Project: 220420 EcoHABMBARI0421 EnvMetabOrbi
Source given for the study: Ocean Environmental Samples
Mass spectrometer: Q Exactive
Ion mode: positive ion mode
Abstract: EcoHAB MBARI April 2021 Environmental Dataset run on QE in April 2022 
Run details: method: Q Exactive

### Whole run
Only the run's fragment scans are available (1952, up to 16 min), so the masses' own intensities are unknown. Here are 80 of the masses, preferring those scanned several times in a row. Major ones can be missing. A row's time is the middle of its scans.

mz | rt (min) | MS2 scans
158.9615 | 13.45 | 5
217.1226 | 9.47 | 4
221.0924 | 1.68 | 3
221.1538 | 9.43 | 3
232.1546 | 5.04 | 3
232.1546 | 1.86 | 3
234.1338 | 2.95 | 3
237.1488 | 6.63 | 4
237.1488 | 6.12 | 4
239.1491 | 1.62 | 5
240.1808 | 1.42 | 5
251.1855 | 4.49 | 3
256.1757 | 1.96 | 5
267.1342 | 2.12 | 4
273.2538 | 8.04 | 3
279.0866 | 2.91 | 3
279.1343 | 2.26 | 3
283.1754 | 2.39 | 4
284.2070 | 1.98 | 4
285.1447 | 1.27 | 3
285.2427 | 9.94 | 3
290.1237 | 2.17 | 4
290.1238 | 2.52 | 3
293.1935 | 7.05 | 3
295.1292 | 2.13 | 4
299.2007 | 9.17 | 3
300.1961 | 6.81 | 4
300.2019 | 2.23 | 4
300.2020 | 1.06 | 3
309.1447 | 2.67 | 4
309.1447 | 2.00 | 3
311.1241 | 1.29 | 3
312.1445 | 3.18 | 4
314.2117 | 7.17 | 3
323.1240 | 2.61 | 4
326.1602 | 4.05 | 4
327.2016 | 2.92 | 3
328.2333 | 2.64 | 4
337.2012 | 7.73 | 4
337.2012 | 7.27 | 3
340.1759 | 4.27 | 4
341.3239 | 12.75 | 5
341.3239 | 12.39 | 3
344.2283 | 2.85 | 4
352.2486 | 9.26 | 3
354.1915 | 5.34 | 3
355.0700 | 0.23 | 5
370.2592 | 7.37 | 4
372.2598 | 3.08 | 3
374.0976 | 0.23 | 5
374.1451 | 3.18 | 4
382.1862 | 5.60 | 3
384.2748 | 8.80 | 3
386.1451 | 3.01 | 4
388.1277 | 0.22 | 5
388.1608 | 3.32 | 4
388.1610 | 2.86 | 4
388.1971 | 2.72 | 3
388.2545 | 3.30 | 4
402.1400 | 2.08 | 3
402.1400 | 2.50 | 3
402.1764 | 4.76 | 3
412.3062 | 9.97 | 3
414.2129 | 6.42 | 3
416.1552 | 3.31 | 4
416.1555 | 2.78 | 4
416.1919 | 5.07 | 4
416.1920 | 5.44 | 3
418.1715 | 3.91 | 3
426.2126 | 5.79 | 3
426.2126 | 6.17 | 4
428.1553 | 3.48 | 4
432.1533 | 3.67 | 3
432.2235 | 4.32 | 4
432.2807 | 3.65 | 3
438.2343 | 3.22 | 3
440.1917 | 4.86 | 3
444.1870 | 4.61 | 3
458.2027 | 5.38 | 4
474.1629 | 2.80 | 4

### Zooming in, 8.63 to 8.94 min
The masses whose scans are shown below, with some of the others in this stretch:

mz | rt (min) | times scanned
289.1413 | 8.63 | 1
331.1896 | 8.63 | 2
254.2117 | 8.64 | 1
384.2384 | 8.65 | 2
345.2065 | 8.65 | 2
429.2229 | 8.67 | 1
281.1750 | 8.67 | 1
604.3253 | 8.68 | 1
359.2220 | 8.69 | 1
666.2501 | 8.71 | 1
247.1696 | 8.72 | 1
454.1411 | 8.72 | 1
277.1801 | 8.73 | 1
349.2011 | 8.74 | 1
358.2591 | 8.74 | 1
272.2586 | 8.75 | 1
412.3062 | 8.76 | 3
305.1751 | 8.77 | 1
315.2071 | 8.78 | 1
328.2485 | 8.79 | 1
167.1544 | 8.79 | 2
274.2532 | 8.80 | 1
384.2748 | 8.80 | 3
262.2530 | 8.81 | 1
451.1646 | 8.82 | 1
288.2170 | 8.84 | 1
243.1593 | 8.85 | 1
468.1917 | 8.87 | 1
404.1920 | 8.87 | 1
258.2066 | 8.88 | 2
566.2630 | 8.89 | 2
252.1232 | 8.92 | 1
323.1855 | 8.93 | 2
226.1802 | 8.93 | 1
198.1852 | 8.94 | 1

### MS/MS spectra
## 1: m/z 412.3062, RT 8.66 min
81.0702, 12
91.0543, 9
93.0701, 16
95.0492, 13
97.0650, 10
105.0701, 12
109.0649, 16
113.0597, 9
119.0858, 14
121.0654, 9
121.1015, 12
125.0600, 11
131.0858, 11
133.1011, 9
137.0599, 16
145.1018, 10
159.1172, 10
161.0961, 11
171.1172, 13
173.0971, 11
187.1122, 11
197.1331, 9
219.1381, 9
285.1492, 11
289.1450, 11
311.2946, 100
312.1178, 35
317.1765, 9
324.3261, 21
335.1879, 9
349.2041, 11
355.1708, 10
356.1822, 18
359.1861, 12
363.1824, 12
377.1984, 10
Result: Tentative composition C23H42NO5+.
Fragment ions: 324.3261 = C21H42NO+ loss of C2O4; 311.2946 = C20H39O2+; 219.1381 = C14H19O2+; 197.1331 = C15H17+; 187.1122 = C13H15O+; 173.0971 = C12H13O+; 171.1172 = C13H15+; 161.0961 = C11H13O+; 159.1172 = C12H15+; 145.1018 = C11H13+; 137.0599 = C8H9O2+; 133.1011 = C10H13+; 131.0858 = C10H11+; 125.0600 = C7H9O2+; 121.1015 = C9H13+; 121.0654 = C8H9O+; 119.0858 = C9H11+; 113.0597 = C6H9O2+; 109.0649 = C7H9O+; 105.0701 = C8H9+; 97.0650 = C6H9O+; 95.0492 = C6H7O+; 93.0701 = C7H9+; 91.0543 = C7H7+; 81.0702 = C6H9+
Chance of each structure for C23H38O5 [M+NH4]+: Gemeprost, CCCCC(C)(C)C(O)C=CC1C(O)CC(=O)C1CCCCC=CC(=O)OC 23%; other 77%

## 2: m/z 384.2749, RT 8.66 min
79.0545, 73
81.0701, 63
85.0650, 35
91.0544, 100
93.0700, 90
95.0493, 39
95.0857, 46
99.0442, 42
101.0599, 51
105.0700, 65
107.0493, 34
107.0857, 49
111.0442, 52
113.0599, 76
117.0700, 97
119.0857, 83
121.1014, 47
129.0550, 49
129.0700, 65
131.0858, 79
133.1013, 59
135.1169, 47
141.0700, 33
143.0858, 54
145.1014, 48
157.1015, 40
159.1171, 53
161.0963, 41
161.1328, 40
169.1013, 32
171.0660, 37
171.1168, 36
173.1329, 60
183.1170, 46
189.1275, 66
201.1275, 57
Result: The ion is C21H38NO5+.
Fragment ions: 201.1275 = C14H17O+; 189.1275 = C13H17O+; 183.1170 = C14H15+; 173.1329 = C13H17+; 171.1168 = C13H15+; 171.0660 = C8H11O4+; 169.1013 = C13H13+; 161.1328 = C12H17+; 161.0963 = C11H13O+; 159.1171 = C12H15+; 157.1015 = C12H13+; 145.1014 = C11H13+; 143.0858 = C11H11+; 141.0700 = C11H9+; 135.1169 = C10H15+; 133.1013 = C10H13+; 131.0858 = C10H11+; 129.0700 = C10H9+; 129.0550 = C6H9O3+; 121.1014 = C9H13+; 119.0857 = C9H11+; 117.0700 = C9H9+; 113.0599 = C6H9O2+; 111.0442 = C6H7O2+; 107.0857 = C8H11+; 107.0493 = C7H7O+; 105.0700 = C8H9+; 101.0599 = C5H9O2+; 99.0442 = C5H7O2+; 95.0857 = C7H11+; 95.0493 = C6H7O+; 93.0700 = C7H9+; 91.0544 = C7H7+; 85.0650 = C5H9O+; 81.0701 = C6H9+; 79.0545 = C6H7+

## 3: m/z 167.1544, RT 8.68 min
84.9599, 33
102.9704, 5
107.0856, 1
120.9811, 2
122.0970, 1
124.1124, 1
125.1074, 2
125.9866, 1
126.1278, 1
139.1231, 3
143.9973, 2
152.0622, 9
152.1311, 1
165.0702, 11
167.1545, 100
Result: Tentative composition C10H19N2+. The call may need more than this one scan.

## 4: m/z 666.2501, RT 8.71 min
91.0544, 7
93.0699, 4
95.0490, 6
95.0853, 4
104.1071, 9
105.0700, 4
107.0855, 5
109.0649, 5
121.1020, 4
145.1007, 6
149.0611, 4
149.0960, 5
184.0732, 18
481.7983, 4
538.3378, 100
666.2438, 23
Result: Small ions: 107.0855 C8H11+, 104.1071 C5H14NO+, 95.0490 C6H7O+, 91.0544 C7H7+.

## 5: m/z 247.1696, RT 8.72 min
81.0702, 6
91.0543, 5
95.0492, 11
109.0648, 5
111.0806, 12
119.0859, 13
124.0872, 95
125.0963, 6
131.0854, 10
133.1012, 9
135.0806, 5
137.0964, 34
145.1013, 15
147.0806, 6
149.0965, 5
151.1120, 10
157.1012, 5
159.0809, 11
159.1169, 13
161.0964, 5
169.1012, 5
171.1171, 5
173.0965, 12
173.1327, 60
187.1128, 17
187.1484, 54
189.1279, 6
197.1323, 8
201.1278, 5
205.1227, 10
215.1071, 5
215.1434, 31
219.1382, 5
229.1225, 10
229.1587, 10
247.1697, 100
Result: The ion is C16H23O2+.
Fragment ions: 247.1697 = C16H23O2+ (precursor); 229.1587 = C16H21O+ loss of H2O; 219.1382 = C14H19O2+ loss of C2H4; 215.1434 = C15H19O+ loss of CH4O; 205.1227 = C13H17O2+ loss of C3H6; 201.1278 = C14H17O+ loss of C2H6O; 197.1323 = C15H17+; 189.1279 = C13H17O+ loss of C3H6O; 187.1484 = C14H19+ loss of C2H4O2; 187.1128 = C13H15O+ loss of C3H8O; 173.1327 = C13H17+ loss of C3H6O2; 173.0965 = C12H13O+ loss of C4H10O; 171.1171 = C13H15+ loss of C3H8O2; 169.1012 = C13H13+; 161.0964 = C11H13O+ loss of C5H10O; 159.1169 = C12H15+ loss of C4H8O2; 159.0809 = C11H11O+ loss of C5H12O; 157.1012 = C12H13+ loss of C4H10O2; 151.1120 = C10H15O+ loss of C6H8O; 149.0965 = C10H13O+ loss of C6H10O; 147.0806 = C10H11O+; 145.1013 = C11H13+; 137.0964 = C9H13O+; 135.0806 = C9H11O+; 133.1012 = C10H13+; 131.0854 = C10H11+; 125.0963 = C8H13O+; 119.0859 = C9H11+; 111.0806 = C7H11O+; 109.0648 = C7H9O+; 95.0492 = C6H7O+; 91.0543 = C7H7+; 81.0702 = C6H9+

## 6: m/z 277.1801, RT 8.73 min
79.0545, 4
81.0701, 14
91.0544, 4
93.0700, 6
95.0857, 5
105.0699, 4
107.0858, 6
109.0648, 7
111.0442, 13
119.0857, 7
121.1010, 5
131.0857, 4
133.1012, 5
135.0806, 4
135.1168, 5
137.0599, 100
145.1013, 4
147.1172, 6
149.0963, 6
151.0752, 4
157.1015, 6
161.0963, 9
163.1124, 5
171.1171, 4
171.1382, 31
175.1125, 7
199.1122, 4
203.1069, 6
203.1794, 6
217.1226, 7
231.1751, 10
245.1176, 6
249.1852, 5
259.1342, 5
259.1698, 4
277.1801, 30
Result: The ion is C17H25O3+.
Fragment ions: 277.1801 = C17H25O3+ (precursor); 259.1698 = C17H23O2+ loss of H2O; 249.1852 = C16H25O2+ loss of CO; 231.1751 = C16H23O+ loss of CH2O2; 217.1226 = C14H17O2+ loss of C3H8O; 203.1794 = C15H23+ loss of C2H2O3; 203.1069 = C13H15O2+ loss of C4H10O; 175.1125 = C12H15O+; 171.1382 = C10H19O2+; 171.1171 = C13H15+; 163.1124 = C11H15O+; 161.0963 = C11H13O+; 157.1015 = C12H13+; 151.0752 = C9H11O2+; 149.0963 = C10H13O+; 147.1172 = C11H15+; 145.1013 = C11H13+; 137.0599 = C8H9O2+; 135.1168 = C10H15+; 133.1012 = C10H13+; 131.0857 = C10H11+; 121.1010 = C9H13+; 119.0857 = C9H11+; 111.0442 = C6H7O2+; 109.0648 = C7H9O+; 107.0858 = C8H11+; 95.0857 = C7H11+; 93.0700 = C7H9+; 91.0544 = C7H7+; 81.0701 = C6H9+; 79.0545 = C6H7+

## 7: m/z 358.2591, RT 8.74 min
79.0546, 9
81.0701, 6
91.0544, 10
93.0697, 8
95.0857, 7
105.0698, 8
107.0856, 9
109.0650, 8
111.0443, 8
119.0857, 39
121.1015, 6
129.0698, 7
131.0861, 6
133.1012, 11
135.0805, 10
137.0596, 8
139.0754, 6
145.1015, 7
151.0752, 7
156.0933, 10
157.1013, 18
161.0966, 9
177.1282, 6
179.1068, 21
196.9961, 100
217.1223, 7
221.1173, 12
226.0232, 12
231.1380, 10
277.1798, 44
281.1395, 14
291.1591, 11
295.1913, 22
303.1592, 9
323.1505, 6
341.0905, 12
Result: Ion C19H36NO5+, likely [M+NH4]+ of C19H32O5; structure open.

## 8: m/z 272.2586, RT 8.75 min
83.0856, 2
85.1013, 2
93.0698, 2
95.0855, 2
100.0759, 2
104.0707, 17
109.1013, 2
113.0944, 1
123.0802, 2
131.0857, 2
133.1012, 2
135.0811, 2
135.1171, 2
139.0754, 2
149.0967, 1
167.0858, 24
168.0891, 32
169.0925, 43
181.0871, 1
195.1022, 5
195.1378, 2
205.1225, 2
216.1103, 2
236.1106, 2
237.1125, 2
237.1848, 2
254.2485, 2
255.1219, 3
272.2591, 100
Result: Tentative composition C16H34NO2+.

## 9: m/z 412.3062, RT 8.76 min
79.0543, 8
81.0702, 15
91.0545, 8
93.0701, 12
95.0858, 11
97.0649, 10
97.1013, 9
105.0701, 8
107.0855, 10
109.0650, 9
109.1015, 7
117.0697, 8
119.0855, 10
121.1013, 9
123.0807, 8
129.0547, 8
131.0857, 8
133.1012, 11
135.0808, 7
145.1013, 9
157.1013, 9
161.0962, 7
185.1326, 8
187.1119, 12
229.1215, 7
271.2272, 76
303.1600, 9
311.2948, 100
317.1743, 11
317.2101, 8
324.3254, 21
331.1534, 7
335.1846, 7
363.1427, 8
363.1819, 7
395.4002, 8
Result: Ion C23H42NO5+, likely [M+NH4]+ of C23H38O5; structure open.
Fragment ions: 311.2948 = C20H39O2+; 271.2272 = C16H31O3+; 187.1119 = C13H15O+; 185.1326 = C14H17+; 161.0962 = C11H13O+; 157.1013 = C12H13+; 145.1013 = C11H13+; 135.0808 = C9H11O+; 133.1012 = C10H13+; 131.0857 = C10H11+; 129.0547 = C6H9O3+; 123.0807 = C8H11O+; 121.1013 = C9H13+; 119.0855 = C9H11+; 117.0697 = C9H9+; 109.1015 = C8H13+; 109.0650 = C7H9O+; 107.0855 = C8H11+; 105.0701 = C8H9+; 97.1013 = C7H13+; 97.0649 = C6H9O+; 95.0858 = C7H11+; 93.0701 = C7H9+; 91.0545 = C7H7+; 81.0702 = C6H9+; 79.0543 = C6H7+

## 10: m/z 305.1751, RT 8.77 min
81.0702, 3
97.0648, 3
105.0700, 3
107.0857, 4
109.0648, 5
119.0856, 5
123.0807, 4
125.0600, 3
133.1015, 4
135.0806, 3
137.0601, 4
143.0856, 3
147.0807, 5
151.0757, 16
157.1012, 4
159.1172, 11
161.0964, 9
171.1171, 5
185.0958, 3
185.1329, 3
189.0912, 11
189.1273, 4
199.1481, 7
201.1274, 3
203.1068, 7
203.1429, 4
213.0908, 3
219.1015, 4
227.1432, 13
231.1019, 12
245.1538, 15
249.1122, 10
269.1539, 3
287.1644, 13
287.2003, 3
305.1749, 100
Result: The ion is C18H25O4+.
Fragment ions: 305.1749 = C18H25O4+ (precursor); 287.1644 = C18H23O3+ loss of H2O; 269.1539 = C18H21O2+ loss of 2 H2O; 249.1122 = C14H17O4+ loss of C4H8; 245.1538 = C16H21O2+ loss of C2H4O2; 231.1019 = C14H15O3+ loss of C4H10O; 227.1432 = C16H19O+ loss of C2H6O3; 219.1015 = C13H15O3+ loss of C5H10O; 203.1429 = C14H19O+; 203.1068 = C13H15O2+; 201.1274 = C14H17O+; 199.1481 = C15H19+; 189.1273 = C13H17O+; 189.0912 = C12H13O2+; 185.1329 = C14H17+; 185.0958 = C13H13O+; 171.1171 = C13H15+; 161.0964 = C11H13O+; 159.1172 = C12H15+; 157.1012 = C12H13+; 151.0757 = C9H11O2+; 147.0807 = C10H11O+; 143.0856 = C11H11+; 137.0601 = C8H9O2+; 135.0806 = C9H11O+; 133.1015 = C10H13+; 125.0600 = C7H9O2+; 123.0807 = C8H11O+; 119.0856 = C9H11+; 109.0648 = C7H9O+; 107.0857 = C8H11+; 105.0700 = C8H9+; 97.0648 = C6H9O+; 81.0702 = C6H9+

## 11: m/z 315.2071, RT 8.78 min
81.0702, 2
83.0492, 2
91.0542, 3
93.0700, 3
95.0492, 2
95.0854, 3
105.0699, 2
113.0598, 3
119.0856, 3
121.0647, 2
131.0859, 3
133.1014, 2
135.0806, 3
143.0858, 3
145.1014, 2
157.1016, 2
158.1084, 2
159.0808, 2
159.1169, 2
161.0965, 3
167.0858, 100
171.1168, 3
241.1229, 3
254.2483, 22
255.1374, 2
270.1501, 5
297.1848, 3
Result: Tentative composition C19H27N2O2+.
Fragment ions: 270.1501 = C17H20NO2+ loss of C2H7N; 167.0858 = C13H11+

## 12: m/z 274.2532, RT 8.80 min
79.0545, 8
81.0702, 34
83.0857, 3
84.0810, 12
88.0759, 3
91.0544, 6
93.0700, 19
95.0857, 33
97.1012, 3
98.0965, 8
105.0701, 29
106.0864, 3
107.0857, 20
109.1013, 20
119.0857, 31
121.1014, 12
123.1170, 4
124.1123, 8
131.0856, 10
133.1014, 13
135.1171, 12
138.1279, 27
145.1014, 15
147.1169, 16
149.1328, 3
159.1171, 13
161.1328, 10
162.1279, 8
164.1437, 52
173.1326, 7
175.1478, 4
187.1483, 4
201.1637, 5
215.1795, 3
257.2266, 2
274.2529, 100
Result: Ion C19H32N+, likely [M+H]+ of C19H31N; structure open.
Fragment ions: 274.2529 = C19H32N+ (precursor); 257.2266 = C19H29+ loss of NH3; 215.1795 = C16H23+ loss of C3H9N; 201.1637 = C15H21+ loss of C4H11N; 187.1483 = C14H19+ loss of C5H13N; 175.1478 = C13H19+ loss of C6H13N; 173.1326 = C13H17+; 164.1437 = C11H18N+; 162.1279 = C11H16N+; 161.1328 = C12H17+; 159.1171 = C12H15+; 149.1328 = C11H17+; 147.1169 = C11H15+; 145.1014 = C11H13+; 138.1279 = C9H16N+; 135.1171 = C10H15+; 133.1014 = C10H13+; 131.0856 = C10H11+; 124.1123 = C8H14N+; 123.1170 = C9H15+; 121.1014 = C9H13+; 119.0857 = C9H11+; 109.1013 = C8H13+; 107.0857 = C8H11+; 105.0701 = C8H9+; 98.0965 = C6H12N+; 97.1012 = C7H13+; 95.0857 = C7H11+; 93.0700 = C7H9+; 91.0544 = C7H7+; 84.0810 = C5H10N+; 83.0857 = C6H11+; 81.0702 = C6H9+; 79.0545 = C6H7+

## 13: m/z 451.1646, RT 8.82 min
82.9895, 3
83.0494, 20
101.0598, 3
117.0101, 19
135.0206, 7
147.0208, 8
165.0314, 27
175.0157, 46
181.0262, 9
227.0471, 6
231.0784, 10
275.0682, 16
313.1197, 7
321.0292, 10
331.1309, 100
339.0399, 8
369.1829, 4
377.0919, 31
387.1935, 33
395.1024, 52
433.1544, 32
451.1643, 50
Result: Candidate ion formulas, none certain: C19H33O8P2+, score 0.82; C24H29NaO5P+, score 0.10. The first would be C19H32O8P2 as [M+H]+. Assuming C19H33O8P2+: fragment formulas: 433.1544 C19H31O7P2+, 395.1024 C15H25O8P2+, 377.0919 C15H23O7P2+, 339.0399 C11H17O8P2+, 321.0292 C11H15O7P2+, 313.1197 C15H22O5P+, 231.0784 C10H16O4P+, 227.0471 C10H12O4P+, 181.0262 C5H10O5P+, 175.0157 C6H8O4P+, 165.0314 C5H10O4P+, 147.0208 C5H8O3P+, 135.0206 C4H8O3P+, 83.0494 C5H7O+. Neutral losses: H2O to 433.1544, C4H8 to 395.1024.

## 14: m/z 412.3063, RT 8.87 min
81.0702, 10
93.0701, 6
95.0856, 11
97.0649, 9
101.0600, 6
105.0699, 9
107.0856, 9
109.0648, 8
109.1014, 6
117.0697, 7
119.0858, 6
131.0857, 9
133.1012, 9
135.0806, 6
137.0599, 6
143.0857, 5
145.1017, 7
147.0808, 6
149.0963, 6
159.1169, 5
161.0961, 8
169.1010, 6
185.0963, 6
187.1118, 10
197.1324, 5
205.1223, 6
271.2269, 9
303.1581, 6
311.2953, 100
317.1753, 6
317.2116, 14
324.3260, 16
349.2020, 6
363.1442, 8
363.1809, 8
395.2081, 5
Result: Ion C23H42NO5+, likely [M+NH4]+ of C23H38O5; structure open.
Fragment ions: 324.3260 = C21H42NO+ loss of C2O4; 317.2116 = C20H29O3+; 311.2953 = C20H39O2+; 271.2269 = C16H31O3+; 205.1223 = C13H17O2+; 197.1324 = C15H17+; 187.1118 = C13H15O+; 185.0963 = C13H13O+; 169.1010 = C13H13+; 161.0961 = C11H13O+; 159.1169 = C12H15+; 149.0963 = C10H13O+; 147.0808 = C10H11O+; 145.1017 = C11H13+; 143.0857 = C11H11+; 137.0599 = C8H9O2+; 135.0806 = C9H11O+; 133.1012 = C10H13+; 131.0857 = C10H11+; 119.0858 = C9H11+; 117.0697 = C9H9+; 109.1014 = C8H13+; 109.0648 = C7H9O+; 107.0856 = C8H11+; 105.0699 = C8H9+; 101.0600 = C5H9O2+; 97.0649 = C6H9O+; 95.0856 = C7H11+; 93.0701 = C7H9+; 81.0702 = C6H9+

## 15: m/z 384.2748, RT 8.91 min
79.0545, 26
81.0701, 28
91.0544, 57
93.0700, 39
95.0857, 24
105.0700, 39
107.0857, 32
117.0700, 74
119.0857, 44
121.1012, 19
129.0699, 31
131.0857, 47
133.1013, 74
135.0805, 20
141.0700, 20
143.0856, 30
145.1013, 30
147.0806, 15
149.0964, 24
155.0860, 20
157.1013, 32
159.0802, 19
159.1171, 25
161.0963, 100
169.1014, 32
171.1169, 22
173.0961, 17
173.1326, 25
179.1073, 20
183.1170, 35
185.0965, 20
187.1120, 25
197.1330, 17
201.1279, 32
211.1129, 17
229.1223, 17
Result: The ion is C21H38NO5+.
Fragment ions: 211.1129 = C15H15O+; 201.1279 = C14H17O+; 197.1330 = C15H17+; 187.1120 = C13H15O+; 185.0965 = C13H13O+; 183.1170 = C14H15+; 179.1073 = C11H15O2+; 173.1326 = C13H17+; 173.0961 = C12H13O+; 171.1169 = C13H15+; 169.1014 = C13H13+; 161.0963 = C11H13O+; 159.1171 = C12H15+; 159.0802 = C11H11O+; 157.1013 = C12H13+; 155.0860 = C12H11+; 149.0964 = C10H13O+; 147.0806 = C10H11O+; 145.1013 = C11H13+; 143.0856 = C11H11+; 141.0700 = C11H9+; 135.0805 = C9H11O+; 133.1013 = C10H13+; 131.0857 = C10H11+; 129.0699 = C10H9+; 121.1012 = C9H13+; 119.0857 = C9H11+; 117.0700 = C9H9+; 107.0857 = C8H11+; 105.0700 = C8H9+; 95.0857 = C7H11+; 93.0700 = C7H9+; 91.0544 = C7H7+; 81.0701 = C6H9+; 79.0545 = C6H7+

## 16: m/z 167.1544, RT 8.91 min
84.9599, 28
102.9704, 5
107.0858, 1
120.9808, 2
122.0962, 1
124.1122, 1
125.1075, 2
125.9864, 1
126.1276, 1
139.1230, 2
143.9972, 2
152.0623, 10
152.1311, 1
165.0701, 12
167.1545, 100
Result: Tentative composition C10H19N2+. The call may need more than this one scan.

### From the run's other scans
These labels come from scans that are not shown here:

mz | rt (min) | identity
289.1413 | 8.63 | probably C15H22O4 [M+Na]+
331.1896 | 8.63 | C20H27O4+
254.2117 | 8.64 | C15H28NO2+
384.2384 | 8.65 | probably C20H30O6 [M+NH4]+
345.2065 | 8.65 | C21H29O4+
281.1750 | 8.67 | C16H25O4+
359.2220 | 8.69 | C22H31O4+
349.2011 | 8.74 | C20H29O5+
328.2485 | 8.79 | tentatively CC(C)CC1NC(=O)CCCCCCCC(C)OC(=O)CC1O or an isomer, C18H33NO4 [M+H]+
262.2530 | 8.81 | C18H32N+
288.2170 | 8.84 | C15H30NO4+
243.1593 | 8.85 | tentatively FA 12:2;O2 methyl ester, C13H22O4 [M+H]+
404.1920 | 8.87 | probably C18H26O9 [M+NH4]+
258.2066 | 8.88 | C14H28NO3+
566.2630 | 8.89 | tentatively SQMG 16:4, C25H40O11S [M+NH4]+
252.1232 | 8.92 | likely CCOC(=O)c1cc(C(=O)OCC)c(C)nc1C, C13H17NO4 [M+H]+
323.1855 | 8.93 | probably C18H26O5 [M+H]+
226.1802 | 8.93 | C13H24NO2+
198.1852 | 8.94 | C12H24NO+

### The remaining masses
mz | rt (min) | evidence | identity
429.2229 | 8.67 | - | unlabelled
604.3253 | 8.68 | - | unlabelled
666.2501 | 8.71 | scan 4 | unlabelled
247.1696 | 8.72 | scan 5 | C16H23O2+
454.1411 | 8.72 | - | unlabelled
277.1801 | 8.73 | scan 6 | C17H25O3+
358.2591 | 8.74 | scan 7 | probably C19H32O5 [M+NH4]+
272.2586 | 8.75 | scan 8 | tentatively C16H34NO2+
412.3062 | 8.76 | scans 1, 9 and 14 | probably C23H38O5 [M+NH4]+
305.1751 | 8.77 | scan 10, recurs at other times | C18H25O4+ (perhaps background, or a peak's tail)
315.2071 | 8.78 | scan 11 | tentatively C19H27N2O2+
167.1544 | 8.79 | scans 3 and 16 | tentatively C10H19N2+
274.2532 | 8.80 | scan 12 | probably C19H31N [M+H]+
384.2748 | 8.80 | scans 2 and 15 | C21H38NO5+
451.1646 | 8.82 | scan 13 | unlabelled
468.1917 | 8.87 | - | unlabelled